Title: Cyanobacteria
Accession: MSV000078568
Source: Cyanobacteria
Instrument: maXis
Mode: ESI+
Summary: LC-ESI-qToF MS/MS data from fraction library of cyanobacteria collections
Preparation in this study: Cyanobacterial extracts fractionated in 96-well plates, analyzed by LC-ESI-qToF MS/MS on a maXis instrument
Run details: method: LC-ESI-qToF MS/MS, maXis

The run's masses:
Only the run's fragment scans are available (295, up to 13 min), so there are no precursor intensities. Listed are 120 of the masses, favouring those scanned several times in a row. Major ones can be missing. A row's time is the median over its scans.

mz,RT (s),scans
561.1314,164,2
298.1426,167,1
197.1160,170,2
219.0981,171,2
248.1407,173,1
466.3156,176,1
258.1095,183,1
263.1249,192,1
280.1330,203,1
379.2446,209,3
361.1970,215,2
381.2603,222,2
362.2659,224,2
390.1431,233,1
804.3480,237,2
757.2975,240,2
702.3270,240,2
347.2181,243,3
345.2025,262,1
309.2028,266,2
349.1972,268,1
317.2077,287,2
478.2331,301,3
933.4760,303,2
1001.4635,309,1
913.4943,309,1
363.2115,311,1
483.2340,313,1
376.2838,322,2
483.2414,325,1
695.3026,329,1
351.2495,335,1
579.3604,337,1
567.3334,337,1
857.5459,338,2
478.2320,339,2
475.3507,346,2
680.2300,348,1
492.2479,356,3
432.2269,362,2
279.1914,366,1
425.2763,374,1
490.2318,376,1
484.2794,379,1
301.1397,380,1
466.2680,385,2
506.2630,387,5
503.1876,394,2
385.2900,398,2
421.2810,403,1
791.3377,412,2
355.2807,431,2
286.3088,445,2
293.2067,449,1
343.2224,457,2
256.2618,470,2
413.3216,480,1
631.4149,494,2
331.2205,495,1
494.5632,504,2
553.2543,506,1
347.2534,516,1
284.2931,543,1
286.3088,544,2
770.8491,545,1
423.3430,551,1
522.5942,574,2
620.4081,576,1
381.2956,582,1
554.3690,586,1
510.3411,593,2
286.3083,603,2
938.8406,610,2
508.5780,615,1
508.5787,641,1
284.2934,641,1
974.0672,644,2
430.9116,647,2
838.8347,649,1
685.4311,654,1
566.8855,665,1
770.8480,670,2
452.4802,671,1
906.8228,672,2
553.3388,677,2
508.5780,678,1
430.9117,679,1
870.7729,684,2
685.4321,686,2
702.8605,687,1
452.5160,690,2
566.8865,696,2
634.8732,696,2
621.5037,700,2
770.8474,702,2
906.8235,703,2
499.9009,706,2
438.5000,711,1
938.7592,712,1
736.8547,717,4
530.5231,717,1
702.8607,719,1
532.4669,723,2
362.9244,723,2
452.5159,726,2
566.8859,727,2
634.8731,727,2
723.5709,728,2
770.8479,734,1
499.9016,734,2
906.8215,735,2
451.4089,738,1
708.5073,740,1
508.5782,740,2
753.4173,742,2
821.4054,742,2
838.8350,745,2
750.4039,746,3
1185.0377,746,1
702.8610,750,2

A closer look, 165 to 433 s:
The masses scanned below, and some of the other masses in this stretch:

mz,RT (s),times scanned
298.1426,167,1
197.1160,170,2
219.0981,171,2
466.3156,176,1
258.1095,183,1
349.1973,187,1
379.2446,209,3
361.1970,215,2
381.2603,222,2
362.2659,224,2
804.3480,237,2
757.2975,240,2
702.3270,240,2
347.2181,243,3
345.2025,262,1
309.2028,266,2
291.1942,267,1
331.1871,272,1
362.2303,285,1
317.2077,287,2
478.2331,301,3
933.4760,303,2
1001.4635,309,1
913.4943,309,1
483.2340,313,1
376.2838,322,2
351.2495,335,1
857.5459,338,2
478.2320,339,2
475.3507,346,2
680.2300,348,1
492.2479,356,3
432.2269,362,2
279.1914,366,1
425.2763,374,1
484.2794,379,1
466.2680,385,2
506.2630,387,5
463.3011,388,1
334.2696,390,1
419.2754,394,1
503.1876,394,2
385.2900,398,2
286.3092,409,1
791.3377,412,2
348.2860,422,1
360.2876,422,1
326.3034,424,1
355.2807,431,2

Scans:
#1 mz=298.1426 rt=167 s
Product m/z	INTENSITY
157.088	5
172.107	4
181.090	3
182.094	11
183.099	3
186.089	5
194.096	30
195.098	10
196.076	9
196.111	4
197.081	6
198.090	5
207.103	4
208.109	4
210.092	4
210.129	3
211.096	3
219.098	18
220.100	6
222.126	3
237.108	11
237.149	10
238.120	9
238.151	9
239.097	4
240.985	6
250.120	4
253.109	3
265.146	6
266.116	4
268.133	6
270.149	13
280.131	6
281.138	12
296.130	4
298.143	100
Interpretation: Best ion formula, uncertain: C18H20NO3+.
Fragment ions:
157.088 C8H13O3+ loss of C10H7N
194.096 C14H12N+ loss of C4H8O3
196.076 C13H10NO+ loss of C5H10O2
196.111 C14H14N+ loss of C4H6O3
198.090 C13H12NO+ loss of C5H8O2
207.103 C12H15O3+ loss of C6H5N
210.092 C14H12NO+ loss of C4H8O2
210.129 C15H16N+ loss of C3H4O3
222.126 C16H16N+ loss of C2H4O3
238.120 C16H16NO+ loss of C2H4O2
250.120 C17H16NO+ loss of CH4O2
266.116 C17H16NO2+ loss of CH4O
268.133 C17H18NO2+ loss of CH2O
270.149 C17H20NO2+ loss of CO
280.131 C18H18NO2+ loss of H2O
298.143 precursor

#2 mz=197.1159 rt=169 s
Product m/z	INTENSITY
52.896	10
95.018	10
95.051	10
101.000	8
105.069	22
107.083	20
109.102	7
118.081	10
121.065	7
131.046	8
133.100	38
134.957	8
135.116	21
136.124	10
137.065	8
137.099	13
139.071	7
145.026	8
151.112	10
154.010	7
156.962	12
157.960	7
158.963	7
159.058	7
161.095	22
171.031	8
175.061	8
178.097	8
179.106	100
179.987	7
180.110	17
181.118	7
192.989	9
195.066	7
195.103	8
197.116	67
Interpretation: [M+H]+ of C11H16O3; best candidate, uncertain: Loliolide, CC1(C)CC(O)CC2(C)OC(=O)C=C12.
Fragment ions:
95.051 C6H7O+ loss of C5H10O2
105.069 C8H9+ loss of C3H8O3
109.102 C8H13+ loss of C3H4O3
121.065 C8H9O+ loss of C3H8O2
133.100 C10H13+ loss of CH2O2 + H2O
135.116 C10H15+ loss of CH2O3
151.112 C10H15O+ loss of CH2O2
161.095 C11H13O+ loss of 2 H2O
179.106 C11H15O2+ loss of H2O
197.116 precursor
Chance of each structure for C11H16O3 [M+H]+:
Loliolide, CC1(C)CC(O)CC2(C)OC(=O)C=C12, p=0.58
CC1(C)CC(O)CC2(C)OC1=CC2=O, p=0.06
something else, p=0.36

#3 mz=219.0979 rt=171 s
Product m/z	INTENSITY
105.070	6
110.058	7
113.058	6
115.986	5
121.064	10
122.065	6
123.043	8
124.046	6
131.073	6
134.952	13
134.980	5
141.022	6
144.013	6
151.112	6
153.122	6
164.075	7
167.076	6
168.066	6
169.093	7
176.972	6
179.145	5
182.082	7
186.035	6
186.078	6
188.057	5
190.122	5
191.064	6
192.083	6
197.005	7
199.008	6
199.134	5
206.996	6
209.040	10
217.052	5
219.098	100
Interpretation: Appears at about the same time as scan 2, and the two masses fit one molecule, C11H16O3, as [M+H]+ there and [M+Na]+ here. That would make the ion C11H16NaO3+.

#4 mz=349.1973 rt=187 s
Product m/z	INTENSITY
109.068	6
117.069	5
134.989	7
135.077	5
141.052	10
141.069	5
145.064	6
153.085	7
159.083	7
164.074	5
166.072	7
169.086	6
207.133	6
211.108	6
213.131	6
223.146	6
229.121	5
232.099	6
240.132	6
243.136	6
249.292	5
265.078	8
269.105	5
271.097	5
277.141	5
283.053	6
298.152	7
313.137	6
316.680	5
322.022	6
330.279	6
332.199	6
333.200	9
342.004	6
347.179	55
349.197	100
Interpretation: Best ion formula, uncertain: C18H30NaO5+. This scan alone may not settle the call.

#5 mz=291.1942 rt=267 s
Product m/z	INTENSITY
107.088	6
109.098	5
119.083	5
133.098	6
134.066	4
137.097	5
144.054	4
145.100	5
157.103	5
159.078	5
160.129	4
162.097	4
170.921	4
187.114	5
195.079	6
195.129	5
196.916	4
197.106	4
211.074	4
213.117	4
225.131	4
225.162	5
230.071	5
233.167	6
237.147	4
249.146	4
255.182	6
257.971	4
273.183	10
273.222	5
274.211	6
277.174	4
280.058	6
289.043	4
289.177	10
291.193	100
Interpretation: Best ion formula, uncertain: C18H27O3+. This scan alone may not settle the call.

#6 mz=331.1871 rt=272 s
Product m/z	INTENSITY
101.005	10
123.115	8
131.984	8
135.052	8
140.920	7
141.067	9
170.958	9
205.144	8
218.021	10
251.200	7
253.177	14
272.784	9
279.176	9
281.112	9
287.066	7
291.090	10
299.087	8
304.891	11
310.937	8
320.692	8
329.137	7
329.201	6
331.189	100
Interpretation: Best ion formula, uncertain: C18H28NaO4+. This scan alone may not settle the call.

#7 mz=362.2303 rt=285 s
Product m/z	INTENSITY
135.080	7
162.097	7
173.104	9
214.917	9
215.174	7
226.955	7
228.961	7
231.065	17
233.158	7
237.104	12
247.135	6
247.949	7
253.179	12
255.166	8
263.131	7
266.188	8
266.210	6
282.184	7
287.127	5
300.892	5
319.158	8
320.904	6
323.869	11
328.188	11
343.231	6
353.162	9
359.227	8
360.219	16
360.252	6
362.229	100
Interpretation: Best ion formula, uncertain: C21H32NO4+. This scan alone may not settle the call.

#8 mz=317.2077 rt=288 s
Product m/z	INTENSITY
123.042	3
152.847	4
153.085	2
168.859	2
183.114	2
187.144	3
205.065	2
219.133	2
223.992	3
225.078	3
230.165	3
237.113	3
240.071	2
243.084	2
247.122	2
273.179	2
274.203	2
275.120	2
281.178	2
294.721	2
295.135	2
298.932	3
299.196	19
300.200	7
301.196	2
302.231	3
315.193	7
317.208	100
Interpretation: Best ion formula, uncertain: C18H30NaO3+. Another ion of the same compound would help confirm this.

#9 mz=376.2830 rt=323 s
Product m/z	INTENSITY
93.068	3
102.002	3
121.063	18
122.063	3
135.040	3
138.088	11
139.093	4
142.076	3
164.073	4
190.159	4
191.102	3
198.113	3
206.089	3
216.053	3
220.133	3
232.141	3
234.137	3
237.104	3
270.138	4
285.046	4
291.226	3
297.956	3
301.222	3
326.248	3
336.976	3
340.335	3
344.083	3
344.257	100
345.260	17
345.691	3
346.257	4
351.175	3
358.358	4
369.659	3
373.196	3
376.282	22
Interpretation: Best ion formula, uncertain: C23H38NO3+. This scan alone may not settle the call.
Fragment ions:
190.159 C13H20N+ loss of C10H18O3
344.257 C22H34NO2+ loss of CH4O
376.282 precursor

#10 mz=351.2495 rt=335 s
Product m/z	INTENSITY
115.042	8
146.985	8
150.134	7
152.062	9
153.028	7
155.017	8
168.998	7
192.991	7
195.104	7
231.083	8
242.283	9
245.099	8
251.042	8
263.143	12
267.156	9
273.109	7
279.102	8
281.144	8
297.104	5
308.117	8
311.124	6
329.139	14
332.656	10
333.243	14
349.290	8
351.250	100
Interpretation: Composition C19H36NaO4+; not identified further. Another ion of the same compound would help confirm this.

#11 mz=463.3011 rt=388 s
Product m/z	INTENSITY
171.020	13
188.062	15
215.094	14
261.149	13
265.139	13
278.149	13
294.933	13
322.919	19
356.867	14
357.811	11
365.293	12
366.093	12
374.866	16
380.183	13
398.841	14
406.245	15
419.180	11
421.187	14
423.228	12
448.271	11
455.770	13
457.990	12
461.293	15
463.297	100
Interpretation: Best ion formula, uncertain: C25H44NaO6+. Another ion of the same compound would help confirm this.

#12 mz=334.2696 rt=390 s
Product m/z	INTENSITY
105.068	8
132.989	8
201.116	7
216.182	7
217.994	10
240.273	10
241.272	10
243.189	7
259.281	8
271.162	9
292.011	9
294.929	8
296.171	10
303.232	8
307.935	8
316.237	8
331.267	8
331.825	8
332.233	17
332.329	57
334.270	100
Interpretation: Best ion formula, uncertain: C19H37NNaO2+. Another ion of the same compound would help confirm this.

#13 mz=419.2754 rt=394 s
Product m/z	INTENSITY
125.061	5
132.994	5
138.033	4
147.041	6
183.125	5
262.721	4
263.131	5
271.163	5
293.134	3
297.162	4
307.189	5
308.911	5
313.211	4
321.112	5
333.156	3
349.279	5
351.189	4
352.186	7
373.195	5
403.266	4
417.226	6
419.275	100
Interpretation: Best ion formula, uncertain: C23H40NaO5+. Another ion of the same compound would help confirm this.

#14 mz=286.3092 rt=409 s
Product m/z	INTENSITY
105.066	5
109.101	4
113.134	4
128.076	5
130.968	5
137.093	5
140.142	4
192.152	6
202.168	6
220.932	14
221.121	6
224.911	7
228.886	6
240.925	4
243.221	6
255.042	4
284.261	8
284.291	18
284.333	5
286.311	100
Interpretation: Best ion formula, uncertain: C18H40NO+. This scan alone may not settle the call.

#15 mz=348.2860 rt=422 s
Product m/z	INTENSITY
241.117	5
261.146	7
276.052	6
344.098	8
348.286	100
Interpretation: Best ion formula, uncertain: C20H39NNaO2+. Another ion of the same compound would help confirm this.

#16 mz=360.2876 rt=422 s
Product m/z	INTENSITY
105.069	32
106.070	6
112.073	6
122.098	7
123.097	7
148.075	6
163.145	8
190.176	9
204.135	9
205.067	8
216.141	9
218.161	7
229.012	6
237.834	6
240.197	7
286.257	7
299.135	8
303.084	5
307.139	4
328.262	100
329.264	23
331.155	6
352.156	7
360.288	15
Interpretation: Best ion formula, uncertain: C23H38NO2+. This scan alone may not settle the call.
Fragment ions:
105.069 C8H9+
122.098 C8H12N+
148.075 C9H10NO+
240.197 C14H26NO2+ loss of C9H12
328.262 C22H34NO+ loss of CH4O
360.288 precursor
Chance of each structure for C23H37NO2 [M+H]+:
Hermitamide A, CCCCCCCC(CC=CCCC(=O)NCCc1ccccc1)OC, p=0.27
something else, p=0.73

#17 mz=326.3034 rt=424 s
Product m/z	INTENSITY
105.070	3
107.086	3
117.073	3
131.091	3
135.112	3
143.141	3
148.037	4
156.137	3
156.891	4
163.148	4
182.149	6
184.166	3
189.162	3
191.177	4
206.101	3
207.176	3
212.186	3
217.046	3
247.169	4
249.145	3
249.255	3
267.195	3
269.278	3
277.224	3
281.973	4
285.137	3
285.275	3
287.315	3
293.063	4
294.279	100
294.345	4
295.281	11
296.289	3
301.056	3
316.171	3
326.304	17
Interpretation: Best ion formula, uncertain: C20H40NO2+.
Fragment ions:
163.148 C12H19+
294.279 C19H36NO+ loss of CH4O
326.304 precursor

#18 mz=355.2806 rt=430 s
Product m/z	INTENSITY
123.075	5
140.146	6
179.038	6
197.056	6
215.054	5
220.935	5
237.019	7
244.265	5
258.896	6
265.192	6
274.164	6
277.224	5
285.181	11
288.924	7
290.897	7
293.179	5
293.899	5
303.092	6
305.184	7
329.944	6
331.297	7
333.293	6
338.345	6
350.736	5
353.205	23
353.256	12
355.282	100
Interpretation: Best ion formula, uncertain: C19H40NaO4+. Another ion of the same compound would help confirm this.

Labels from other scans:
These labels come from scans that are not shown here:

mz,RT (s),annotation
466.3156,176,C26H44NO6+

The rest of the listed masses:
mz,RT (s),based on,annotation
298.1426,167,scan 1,tentatively C18H20NO3+
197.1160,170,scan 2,"tentatively Loliolide, C11H16O3 [M+H]+"
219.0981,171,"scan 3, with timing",probably [M+Na]+ of the molecule that gives 197.1160 (tentatively Loliolide)
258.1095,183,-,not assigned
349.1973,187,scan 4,tentatively C18H30NaO5+
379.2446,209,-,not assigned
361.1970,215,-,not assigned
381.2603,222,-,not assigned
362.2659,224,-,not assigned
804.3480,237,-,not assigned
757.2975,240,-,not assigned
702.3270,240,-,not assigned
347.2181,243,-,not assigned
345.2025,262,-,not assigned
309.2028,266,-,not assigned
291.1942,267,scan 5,tentatively C18H27O3+
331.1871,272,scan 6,tentatively C18H28NaO4+
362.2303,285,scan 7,tentatively C21H32NO4+
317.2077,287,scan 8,tentatively C18H30NaO3+
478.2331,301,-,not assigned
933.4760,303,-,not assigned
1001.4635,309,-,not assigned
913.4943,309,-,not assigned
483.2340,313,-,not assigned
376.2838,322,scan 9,tentatively C23H38NO3+
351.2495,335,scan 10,probably C19H36NaO4+
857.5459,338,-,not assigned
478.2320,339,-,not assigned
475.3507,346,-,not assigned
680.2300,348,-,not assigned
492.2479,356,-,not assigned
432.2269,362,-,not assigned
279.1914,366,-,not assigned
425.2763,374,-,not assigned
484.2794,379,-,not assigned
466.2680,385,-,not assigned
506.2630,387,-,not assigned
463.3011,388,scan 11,tentatively C25H44NaO6+
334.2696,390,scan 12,tentatively C19H37NNaO2+
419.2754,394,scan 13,tentatively C23H40NaO5+
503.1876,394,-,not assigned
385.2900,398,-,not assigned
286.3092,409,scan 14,tentatively C18H40NO+
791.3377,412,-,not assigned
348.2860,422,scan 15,tentatively C20H39NNaO2+
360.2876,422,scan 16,tentatively C23H38NO2+
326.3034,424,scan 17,tentatively C20H40NO2+
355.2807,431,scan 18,tentatively C19H40NaO4+

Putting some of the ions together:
- At 170 s, 2 masses probably come from one molecule, tentatively Loliolide (C11H16O3): 197.1160 [M+H]+ and 219.0981 [M+Na]+.